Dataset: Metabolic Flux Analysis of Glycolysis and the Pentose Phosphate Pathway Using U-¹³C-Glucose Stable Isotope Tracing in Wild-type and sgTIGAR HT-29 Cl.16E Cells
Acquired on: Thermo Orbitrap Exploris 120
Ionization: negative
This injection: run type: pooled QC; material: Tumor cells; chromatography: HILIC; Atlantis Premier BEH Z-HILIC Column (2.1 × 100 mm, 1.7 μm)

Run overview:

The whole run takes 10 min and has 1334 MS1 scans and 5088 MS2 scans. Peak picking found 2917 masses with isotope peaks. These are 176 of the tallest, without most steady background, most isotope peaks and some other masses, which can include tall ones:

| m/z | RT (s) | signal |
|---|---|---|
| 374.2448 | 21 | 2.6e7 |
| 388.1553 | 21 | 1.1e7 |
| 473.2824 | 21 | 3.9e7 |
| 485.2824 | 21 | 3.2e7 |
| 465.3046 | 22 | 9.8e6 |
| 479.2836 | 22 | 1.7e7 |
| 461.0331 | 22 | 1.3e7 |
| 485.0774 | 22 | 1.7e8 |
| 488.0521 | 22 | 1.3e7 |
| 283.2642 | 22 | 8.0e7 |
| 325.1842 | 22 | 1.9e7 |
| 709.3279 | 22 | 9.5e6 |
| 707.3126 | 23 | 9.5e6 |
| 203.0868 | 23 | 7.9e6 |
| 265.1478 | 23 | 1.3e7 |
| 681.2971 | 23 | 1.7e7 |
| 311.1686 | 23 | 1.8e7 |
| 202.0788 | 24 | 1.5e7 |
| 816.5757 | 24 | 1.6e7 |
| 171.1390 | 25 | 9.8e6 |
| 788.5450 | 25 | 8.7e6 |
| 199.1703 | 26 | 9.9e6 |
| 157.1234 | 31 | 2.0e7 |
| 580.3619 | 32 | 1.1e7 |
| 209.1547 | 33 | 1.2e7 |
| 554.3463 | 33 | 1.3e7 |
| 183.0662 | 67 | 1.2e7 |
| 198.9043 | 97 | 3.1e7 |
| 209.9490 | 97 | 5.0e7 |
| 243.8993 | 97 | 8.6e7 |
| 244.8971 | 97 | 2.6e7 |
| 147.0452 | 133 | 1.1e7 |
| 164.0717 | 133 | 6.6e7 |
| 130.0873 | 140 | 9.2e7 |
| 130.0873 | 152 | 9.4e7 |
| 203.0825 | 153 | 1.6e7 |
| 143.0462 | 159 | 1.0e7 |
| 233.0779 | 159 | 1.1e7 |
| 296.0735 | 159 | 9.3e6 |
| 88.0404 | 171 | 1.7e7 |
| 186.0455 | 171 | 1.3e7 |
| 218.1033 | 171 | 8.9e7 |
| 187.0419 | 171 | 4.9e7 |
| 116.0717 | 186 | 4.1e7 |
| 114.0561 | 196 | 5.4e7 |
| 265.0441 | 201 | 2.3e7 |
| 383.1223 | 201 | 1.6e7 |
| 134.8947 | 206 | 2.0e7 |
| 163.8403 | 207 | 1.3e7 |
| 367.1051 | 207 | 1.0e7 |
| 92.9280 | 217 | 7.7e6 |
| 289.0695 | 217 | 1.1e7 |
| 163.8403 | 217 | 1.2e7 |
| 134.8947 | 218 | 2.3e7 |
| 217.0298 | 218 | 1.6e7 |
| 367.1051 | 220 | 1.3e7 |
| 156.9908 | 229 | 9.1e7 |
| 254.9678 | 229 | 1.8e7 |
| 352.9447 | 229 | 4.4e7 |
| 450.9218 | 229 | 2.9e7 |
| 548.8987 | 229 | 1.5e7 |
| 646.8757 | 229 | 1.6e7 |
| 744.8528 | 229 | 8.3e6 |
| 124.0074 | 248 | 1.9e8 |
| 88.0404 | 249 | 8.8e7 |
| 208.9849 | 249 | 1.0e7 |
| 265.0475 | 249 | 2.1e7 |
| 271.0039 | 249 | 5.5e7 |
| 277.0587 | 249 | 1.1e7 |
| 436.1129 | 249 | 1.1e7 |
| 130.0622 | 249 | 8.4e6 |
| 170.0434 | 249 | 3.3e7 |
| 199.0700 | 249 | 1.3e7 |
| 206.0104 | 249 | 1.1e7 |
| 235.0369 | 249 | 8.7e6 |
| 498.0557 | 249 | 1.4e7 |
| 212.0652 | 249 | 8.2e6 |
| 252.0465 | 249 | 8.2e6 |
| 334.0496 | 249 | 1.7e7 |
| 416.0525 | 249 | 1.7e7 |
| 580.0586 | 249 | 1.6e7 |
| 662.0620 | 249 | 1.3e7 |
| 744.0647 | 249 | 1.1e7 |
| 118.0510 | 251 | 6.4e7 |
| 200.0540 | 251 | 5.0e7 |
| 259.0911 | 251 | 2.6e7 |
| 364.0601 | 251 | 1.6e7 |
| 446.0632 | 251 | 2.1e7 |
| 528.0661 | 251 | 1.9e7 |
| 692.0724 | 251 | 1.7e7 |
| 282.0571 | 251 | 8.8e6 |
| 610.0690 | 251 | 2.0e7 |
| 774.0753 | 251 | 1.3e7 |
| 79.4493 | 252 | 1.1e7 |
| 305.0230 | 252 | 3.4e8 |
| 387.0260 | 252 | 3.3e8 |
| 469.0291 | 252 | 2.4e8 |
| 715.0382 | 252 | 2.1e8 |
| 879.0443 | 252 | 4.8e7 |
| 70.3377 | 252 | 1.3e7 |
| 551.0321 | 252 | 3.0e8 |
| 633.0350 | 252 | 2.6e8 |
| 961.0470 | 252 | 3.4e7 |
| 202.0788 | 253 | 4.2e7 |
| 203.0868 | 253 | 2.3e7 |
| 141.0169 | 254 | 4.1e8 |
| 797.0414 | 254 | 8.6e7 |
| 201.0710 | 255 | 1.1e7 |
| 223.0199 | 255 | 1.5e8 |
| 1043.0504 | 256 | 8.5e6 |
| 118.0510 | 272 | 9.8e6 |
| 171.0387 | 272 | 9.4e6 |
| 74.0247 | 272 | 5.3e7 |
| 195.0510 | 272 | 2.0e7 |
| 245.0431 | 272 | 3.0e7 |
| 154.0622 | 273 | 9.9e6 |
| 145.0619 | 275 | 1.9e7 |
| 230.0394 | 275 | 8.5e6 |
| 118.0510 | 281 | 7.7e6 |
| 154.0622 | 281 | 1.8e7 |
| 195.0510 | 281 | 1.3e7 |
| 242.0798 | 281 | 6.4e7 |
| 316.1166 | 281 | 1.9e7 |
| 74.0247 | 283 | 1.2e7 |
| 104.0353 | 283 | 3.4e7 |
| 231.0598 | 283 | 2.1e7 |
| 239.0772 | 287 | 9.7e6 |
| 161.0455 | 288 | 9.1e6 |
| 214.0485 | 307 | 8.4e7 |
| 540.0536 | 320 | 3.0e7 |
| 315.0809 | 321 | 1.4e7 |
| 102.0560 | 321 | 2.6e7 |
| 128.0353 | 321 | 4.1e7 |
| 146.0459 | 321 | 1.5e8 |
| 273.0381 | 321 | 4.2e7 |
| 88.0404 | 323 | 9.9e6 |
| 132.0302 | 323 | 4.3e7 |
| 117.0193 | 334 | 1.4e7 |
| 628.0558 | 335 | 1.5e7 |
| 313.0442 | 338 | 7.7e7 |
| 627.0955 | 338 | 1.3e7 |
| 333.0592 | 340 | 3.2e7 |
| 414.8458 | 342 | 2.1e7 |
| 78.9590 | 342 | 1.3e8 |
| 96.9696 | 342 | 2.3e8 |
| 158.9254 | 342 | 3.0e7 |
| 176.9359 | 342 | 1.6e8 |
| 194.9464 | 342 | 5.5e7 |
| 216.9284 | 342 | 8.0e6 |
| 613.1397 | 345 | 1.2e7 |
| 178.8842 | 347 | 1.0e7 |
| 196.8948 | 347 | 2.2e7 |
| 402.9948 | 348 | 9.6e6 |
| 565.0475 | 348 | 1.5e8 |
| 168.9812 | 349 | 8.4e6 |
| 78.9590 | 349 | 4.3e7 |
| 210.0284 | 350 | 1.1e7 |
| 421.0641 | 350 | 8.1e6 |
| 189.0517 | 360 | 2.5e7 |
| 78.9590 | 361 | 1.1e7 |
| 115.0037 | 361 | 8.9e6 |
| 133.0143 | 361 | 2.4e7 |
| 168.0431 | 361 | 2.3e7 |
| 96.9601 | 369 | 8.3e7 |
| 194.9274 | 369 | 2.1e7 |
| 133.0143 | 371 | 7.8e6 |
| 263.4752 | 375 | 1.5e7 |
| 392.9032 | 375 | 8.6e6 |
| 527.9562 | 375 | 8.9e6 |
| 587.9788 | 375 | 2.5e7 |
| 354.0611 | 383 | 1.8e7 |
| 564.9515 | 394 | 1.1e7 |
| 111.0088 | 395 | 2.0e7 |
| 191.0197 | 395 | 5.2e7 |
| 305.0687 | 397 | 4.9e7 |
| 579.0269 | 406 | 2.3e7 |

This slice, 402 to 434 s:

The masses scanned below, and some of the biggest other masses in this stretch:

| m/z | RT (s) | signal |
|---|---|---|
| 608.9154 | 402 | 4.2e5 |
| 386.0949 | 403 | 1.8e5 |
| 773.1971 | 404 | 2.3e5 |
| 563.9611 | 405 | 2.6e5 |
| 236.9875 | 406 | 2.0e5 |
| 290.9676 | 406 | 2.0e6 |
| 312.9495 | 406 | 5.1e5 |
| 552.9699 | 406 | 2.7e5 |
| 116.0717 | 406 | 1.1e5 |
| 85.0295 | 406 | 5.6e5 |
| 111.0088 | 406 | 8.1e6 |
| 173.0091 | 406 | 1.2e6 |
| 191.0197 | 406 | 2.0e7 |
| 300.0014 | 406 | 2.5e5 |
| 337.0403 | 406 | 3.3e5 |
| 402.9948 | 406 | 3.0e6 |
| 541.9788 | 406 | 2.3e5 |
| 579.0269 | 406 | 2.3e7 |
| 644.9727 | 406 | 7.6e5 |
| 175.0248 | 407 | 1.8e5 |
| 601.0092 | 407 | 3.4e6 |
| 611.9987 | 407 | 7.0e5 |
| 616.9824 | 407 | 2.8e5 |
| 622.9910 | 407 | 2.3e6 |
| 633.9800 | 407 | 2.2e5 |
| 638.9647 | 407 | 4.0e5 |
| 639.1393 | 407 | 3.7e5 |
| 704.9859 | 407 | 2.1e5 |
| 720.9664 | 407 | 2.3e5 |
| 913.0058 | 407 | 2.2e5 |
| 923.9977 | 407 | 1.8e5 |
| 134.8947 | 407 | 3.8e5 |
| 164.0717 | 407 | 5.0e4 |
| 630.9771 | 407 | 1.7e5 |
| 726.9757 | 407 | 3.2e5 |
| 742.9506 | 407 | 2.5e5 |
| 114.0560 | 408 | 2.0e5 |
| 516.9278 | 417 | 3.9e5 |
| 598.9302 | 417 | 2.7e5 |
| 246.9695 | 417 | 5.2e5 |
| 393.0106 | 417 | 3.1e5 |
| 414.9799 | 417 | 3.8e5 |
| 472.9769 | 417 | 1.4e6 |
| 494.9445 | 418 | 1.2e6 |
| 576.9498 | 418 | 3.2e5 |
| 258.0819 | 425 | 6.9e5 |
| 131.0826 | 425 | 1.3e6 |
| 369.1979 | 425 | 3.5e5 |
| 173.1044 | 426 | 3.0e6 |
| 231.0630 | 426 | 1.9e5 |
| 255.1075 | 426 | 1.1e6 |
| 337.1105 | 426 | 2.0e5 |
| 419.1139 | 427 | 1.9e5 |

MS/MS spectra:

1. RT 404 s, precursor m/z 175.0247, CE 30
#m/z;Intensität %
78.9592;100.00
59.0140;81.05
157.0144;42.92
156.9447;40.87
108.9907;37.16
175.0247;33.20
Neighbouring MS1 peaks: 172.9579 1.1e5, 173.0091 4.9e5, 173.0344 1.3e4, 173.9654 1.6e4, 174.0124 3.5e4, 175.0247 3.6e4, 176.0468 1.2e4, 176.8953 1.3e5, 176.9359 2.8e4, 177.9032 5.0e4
Ion formula C6H7O6-; adduct and structure open.

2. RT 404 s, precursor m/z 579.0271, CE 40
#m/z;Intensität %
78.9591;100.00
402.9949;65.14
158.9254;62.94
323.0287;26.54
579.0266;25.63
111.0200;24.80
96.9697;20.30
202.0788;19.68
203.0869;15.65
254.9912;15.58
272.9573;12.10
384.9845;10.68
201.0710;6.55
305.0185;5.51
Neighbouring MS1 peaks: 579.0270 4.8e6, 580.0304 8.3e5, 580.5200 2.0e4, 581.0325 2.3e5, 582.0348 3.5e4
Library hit: Uridine 5'-diphosphoglucuronic acid; C15H22N2O18P2; [M-H]-; O=C(O)C1OC(OP(=O)(O)OP(=O)(O)OCC2OC(n3ccc(=O)[nH]c3=O)C(O)C2O)C(O)C(O)C1O. Isomers are not excluded.
Peak assignments:
- 579.0266 precursor
- 402.9949 C9H13N2O12P2- (loss of C6H8O6)
- 384.9845 C9H11N2O11P2- (loss of C6H10O7)
- 323.0287 C9H12N2O9P-
- 305.0185 C9H10N2O8P-
- 272.9573 C5H7O9P2-
- 254.9912 C6H8O9P-
- 111.0200 C4H3N2O2-
- 96.9697 H2O4P-
- 78.9591 O3P-

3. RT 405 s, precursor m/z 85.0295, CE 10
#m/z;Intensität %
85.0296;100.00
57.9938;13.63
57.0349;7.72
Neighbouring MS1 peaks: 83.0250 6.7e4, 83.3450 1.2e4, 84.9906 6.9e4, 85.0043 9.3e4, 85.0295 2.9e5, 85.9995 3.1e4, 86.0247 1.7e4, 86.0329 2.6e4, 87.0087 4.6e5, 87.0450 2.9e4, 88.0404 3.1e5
C4H5O2-; most likely C4H6O2 as [M-H]-. No structure assigned.

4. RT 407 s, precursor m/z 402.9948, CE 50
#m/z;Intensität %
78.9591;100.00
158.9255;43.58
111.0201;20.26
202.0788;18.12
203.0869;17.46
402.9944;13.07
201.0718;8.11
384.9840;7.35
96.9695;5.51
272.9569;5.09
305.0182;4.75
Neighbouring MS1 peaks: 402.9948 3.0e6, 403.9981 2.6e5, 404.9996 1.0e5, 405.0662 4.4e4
Appears at about the same time as scan 2, which has this ion among its fragments, so it may be a piece formed before the scan. Going by this scan only: Neutral formula C9H14N2O12P2 ([M-H]-); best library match Uridine 5'-diphosphate, SMILES O=c1ccn(C2OC(COP(=O)(O)OP(=O)(O)O)C(O)C2O)c(=O)[nH]1.
Peak assignments:
- 402.9944 precursor
- 384.9840 C9H11N2O11P2- (loss of H2O)
- 305.0182 C9H10N2O8P- (loss of H3PO4)
- 272.9569 C5H7O9P2- (loss of C4H6N2O3)
- 111.0201 C4H3N2O2-
- 96.9695 H2O4P- dihydrogen phosphate
- 78.9591 O3P- metaphosphate

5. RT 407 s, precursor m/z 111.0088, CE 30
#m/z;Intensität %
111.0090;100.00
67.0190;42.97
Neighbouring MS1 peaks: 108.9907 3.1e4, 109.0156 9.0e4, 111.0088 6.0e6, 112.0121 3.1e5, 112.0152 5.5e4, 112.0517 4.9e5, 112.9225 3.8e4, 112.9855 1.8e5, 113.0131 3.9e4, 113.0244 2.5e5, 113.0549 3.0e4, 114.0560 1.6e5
C5H3O3-; most likely C5H4O3 as [M-H]-. No structure assigned.
Peak assignments:
- 111.0090 precursor
- 67.0190 C4H3O- (loss of CO2)
Possible structures for C5H4O3 [M-H]- (probability):
- 5% Citraconic anhydride, CC1=CC(=O)OC1=O
- 5% 2-Furoic acid, O=C(O)c1ccco1
- 4% 4-hydroxy-5-methylidenefuran-2-one, C=C1OC(=O)C=C1O
- 4% 3-Furoic acid, O=C(O)c1ccoc1
- 3% C=C1C=C(O)C(=O)O1 (in silico)
- 79% other

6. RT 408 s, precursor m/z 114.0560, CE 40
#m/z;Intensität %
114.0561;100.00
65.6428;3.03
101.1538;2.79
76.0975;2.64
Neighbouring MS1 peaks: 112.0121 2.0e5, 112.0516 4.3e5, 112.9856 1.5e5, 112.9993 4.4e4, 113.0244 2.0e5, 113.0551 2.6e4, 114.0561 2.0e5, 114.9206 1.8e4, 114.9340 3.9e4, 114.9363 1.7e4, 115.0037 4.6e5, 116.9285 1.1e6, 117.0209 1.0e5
Ion formula C5H8NO2-; adduct and structure open. A better scan would help confirm this.

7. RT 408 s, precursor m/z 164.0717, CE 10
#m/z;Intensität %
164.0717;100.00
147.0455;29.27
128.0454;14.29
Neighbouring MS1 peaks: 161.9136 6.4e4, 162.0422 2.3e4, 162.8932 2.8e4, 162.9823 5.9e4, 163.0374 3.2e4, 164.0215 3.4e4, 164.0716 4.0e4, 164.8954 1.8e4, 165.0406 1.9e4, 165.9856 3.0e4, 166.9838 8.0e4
C9H10NO2-; most likely C9H11NO2 as [M-H]-. No structure assigned. A better scan would help confirm this.
Peak assignments:
- 164.0717 precursor
- 147.0455 C9H7O2- (loss of NH3)

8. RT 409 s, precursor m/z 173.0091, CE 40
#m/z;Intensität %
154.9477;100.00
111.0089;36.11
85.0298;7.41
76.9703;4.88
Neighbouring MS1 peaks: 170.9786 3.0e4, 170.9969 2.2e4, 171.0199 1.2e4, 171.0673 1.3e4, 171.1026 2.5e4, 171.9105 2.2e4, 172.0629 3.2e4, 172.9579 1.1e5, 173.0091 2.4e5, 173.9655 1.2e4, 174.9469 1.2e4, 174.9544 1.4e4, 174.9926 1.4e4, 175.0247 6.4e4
Ion formula C6H5O6-; adduct and structure open. A better scan would help confirm this. Much of the strong signal is not assigned to this ion.

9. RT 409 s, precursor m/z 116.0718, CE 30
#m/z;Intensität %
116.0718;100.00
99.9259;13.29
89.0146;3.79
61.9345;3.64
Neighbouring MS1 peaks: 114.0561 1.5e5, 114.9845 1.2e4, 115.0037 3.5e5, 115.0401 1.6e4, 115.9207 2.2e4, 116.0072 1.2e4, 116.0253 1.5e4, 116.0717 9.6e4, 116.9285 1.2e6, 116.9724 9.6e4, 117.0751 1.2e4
Tentative composition C5H10NO2-.

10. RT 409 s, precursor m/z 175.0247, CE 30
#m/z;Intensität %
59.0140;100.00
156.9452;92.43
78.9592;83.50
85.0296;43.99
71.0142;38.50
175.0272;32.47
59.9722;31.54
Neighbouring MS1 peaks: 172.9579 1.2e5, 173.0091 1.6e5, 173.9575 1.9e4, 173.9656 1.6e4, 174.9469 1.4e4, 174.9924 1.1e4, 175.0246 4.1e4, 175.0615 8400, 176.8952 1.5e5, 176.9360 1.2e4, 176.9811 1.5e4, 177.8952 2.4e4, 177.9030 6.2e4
Ion formula C6H7O6-; adduct and structure open.

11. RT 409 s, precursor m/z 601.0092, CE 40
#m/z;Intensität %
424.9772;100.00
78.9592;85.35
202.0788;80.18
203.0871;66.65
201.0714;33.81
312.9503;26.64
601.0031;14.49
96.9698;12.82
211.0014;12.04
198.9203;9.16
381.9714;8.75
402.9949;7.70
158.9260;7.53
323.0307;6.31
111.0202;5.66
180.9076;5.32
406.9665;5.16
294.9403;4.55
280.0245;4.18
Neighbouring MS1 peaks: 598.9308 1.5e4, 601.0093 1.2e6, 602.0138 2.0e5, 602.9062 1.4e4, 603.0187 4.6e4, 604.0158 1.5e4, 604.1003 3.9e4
Appears at about the same time as scan 2, and the two masses fit one molecule, C15H22N2O18P2, as [M-H]- there and [M+Na-2H]- here. So this ion is probably C15H20N2NaO18P2-.
Peak assignments:
- 601.0031 precursor
- 424.9772 C9H12N2NaO12P2- (loss of C6H8O6)
- 198.9203 C2HO7P2-
- 111.0202 C4H3N2O2-
- 96.9698 H2O4P-
- 78.9592 O3P-

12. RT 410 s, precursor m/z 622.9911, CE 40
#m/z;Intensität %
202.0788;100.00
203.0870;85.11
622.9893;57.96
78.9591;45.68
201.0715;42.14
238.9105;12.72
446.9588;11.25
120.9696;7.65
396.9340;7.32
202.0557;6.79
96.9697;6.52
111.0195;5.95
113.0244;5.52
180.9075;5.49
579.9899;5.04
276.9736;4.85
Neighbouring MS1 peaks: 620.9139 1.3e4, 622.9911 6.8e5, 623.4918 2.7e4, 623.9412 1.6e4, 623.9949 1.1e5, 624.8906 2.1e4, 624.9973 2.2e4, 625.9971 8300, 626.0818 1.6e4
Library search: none. No confident formula. Neutral losses: C6H8O6 to 446.9588. By mass alone: 113.0244 C5H5O3-.

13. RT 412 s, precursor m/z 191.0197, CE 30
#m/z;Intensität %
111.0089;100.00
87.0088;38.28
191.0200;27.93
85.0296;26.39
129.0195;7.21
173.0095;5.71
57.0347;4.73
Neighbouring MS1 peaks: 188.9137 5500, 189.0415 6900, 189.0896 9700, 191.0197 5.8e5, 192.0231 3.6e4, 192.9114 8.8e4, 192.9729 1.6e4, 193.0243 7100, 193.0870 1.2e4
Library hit: Citric acid; C6H8O7; [M-H]-; C(=O)(O)CC(O)(CC(=O)O)C(=O)O.
Peak assignments:
- 191.0200 precursor
- 173.0095 C6H5O6- (loss of H2O)
- 129.0195 C5H5O4- (loss of CH2O3)
- 111.0089 C5H3O3- (loss of CH4O4)
- 87.0088 C3H3O3- (loss of C3H4O4)
- 85.0296 C4H5O2- (loss of C2H2O5)
- 57.0347 C3H5O- (loss of C3H2O6)

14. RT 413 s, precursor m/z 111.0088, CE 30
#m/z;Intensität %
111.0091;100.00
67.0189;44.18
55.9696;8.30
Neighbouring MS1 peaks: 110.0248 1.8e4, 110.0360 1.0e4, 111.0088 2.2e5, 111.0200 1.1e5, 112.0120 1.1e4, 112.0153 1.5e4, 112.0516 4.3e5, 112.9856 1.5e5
C5H3O3-; most likely C5H4O3 as [M-H]-. No structure assigned. A better scan would help confirm this.
Peak assignments:
- 111.0091 precursor
- 67.0189 C4H3O- (loss of CO2)
Possible structures for C5H4O3 [M-H]- (probability):
- 8% Citraconic anhydride, CC1=CC(=O)OC1=O
- 5% 2-Furoic acid, O=C(O)c1ccco1
- 4% 4-hydroxy-5-methylidenefuran-2-one, C=C1OC(=O)C=C1O
- 3% 3-Furoic acid, O=C(O)c1ccoc1
- 80% other

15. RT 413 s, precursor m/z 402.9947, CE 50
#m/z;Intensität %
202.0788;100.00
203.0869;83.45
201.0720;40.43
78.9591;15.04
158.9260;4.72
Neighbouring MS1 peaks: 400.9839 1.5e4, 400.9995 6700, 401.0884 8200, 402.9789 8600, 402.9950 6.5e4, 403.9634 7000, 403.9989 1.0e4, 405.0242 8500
Elutes with scan 2, whose fragments include this mass, so it may be a piece formed before the scan. From this scan alone: Ion formula C9H13N2O12P2-; adduct and structure open. A better scan would help confirm this. Much of the strong signal is not assigned to this ion.

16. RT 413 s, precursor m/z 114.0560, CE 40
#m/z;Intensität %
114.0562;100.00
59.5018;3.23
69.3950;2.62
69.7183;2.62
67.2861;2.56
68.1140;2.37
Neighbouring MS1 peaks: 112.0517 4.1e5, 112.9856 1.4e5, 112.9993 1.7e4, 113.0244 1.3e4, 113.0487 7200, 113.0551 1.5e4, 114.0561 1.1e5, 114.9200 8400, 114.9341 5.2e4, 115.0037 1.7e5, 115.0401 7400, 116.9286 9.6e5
Ion formula C5H8NO2-; adduct and structure open. A better scan would help confirm this.

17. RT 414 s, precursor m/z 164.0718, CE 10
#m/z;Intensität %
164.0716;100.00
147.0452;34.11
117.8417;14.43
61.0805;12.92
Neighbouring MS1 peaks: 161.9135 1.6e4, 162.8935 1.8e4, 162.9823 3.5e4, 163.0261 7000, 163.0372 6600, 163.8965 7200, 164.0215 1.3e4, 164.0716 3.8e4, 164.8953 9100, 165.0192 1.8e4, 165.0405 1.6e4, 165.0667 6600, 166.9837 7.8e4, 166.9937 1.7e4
C9H10NO2-; most likely C9H11NO2 as [M-H]-. No structure assigned.
Peak assignments:
- 164.0716 precursor
- 147.0452 C9H7O2- (loss of NH3)

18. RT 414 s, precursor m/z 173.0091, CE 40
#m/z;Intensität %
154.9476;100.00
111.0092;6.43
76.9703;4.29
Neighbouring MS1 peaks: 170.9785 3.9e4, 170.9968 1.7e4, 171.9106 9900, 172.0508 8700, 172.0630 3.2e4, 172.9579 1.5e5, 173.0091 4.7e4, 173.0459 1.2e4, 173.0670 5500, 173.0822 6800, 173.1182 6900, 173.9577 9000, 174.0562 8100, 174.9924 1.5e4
Tentative composition C6H5O6-. Another ion of the same compound would help confirm this. Much of the strong signal is not assigned to this ion. The spectrum may be mixed.

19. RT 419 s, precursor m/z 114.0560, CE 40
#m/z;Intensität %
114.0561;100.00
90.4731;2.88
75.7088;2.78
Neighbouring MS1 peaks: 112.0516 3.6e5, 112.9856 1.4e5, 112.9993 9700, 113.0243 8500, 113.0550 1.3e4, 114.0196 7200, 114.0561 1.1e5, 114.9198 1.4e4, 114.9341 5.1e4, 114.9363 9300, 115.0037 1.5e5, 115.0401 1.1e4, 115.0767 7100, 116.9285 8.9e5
Ion formula C5H8NO2-; adduct and structure open. A better scan would help confirm this.

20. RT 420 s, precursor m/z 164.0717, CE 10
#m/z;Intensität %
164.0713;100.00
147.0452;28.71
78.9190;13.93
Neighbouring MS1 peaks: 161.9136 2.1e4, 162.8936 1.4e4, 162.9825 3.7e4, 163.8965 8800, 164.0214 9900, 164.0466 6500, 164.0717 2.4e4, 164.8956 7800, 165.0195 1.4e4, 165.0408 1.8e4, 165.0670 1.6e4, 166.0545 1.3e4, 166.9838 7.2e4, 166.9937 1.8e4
C9H10NO2-; most likely C9H11NO2 as [M-H]-. No structure assigned. A better scan would help confirm this. The spectrum may be mixed.
Peak assignments:
- 164.0713 precursor
- 147.0452 C9H7O2- (loss of NH3)

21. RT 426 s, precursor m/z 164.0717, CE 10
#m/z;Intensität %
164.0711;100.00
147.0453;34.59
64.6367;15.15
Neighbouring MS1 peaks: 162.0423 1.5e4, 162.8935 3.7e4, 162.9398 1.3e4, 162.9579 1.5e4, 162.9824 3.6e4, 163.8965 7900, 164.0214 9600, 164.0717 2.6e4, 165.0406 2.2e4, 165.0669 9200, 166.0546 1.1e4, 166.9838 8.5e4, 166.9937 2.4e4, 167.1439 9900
C9H10NO2-; most likely C9H11NO2 as [M-H]-. No structure assigned. A better scan would help confirm this.
Peak assignments:
- 164.0711 precursor
- 147.0453 C9H7O2- (loss of NH3)

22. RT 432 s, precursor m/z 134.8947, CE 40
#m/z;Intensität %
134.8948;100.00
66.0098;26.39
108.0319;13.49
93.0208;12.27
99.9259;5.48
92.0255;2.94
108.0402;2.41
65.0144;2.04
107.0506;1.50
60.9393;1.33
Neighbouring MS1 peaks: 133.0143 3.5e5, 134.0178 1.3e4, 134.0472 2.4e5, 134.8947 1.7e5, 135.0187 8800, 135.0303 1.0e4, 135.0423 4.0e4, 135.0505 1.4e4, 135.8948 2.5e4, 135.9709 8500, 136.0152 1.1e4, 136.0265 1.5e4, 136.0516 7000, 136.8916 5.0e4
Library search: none. No confident formula.

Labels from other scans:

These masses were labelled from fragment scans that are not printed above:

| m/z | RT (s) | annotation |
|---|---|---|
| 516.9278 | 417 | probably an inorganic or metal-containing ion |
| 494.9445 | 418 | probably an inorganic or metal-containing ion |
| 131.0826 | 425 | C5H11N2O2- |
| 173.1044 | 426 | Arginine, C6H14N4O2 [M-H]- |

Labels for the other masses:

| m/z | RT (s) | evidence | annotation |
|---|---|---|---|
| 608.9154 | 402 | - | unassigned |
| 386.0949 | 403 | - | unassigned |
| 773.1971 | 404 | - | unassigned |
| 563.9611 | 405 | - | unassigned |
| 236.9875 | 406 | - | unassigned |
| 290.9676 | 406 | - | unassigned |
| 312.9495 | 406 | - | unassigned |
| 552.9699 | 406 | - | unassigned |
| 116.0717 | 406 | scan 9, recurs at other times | tentatively C5H10NO2- (perhaps background, or a peak's tail) |
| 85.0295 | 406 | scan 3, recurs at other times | probably C4H6O2 [M-H]- (perhaps background, or a peak's tail) |
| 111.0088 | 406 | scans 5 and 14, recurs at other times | probably C5H4O3 [M-H]- (perhaps background, or a peak's tail) |
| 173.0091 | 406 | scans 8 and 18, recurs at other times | probably C6H5O6- (the spectrum may be mixed) (perhaps background, or a peak's tail) |
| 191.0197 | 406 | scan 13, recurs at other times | putatively Citric acid, C6H8O7 [M-H]- (perhaps background, or a peak's tail) |
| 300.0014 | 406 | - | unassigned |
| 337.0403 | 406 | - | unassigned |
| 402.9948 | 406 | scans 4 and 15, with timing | putatively Uridine 5'-diphosphate, C9H14N2O12P2 [M-H]-, though it may just be an in-source fragment of the molecule that gives 579.0269 (putatively Uridine 5'-diphosphoglucuronic acid or an isomer) |
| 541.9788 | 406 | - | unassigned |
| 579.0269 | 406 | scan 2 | putatively Uridine 5'-diphosphoglucuronic acid or an isomer, C15H22N2O18P2 [M-H]- |
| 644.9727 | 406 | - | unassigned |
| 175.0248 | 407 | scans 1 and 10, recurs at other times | probably C6H7O6- (perhaps background, or a peak's tail) |
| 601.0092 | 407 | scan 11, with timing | probably [M+Na-2H]- of the molecule that gives 579.0269 (putatively Uridine 5'-diphosphoglucuronic acid or an isomer) |
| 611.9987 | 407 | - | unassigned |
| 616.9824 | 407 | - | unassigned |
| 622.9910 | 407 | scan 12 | unassigned |
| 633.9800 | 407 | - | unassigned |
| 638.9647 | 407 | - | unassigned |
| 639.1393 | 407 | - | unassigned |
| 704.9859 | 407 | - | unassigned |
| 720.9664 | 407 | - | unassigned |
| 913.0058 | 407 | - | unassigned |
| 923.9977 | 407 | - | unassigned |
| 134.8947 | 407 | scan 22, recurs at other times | unassigned (perhaps background, or a peak's tail) |
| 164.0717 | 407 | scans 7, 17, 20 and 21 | probably C9H11NO2 [M-H]- |
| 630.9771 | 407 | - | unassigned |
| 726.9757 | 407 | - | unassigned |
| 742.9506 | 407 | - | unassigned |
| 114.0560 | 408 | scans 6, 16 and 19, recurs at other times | probably C5H8NO2- (perhaps background, or a peak's tail) |
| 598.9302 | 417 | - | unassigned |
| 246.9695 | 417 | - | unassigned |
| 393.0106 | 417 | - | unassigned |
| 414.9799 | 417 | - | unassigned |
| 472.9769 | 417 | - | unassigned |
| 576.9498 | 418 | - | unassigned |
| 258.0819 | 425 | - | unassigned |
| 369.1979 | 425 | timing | probably [2M+Na-2H]- of the molecule that gives 173.1044 (Arginine) |
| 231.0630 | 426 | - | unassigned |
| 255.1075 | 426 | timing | probably [M-H+CH3COONa]- of the molecule that gives 173.1044 (Arginine) |
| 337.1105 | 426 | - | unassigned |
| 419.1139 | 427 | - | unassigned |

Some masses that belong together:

- At 406 s, 2 masses probably come from one molecule, putatively Uridine 5'-diphosphoglucuronic acid or an isomer (C15H22N2O18P2): 579.0269 [M-H]- and 601.0092 [M+Na-2H]-.
- At 426 s, 3 masses probably come from one molecule, Arginine (C6H14N4O2): 173.1044 [M-H]-, 255.1075 [M-H+CH3COONa]- and 369.1979 [2M+Na-2H]-.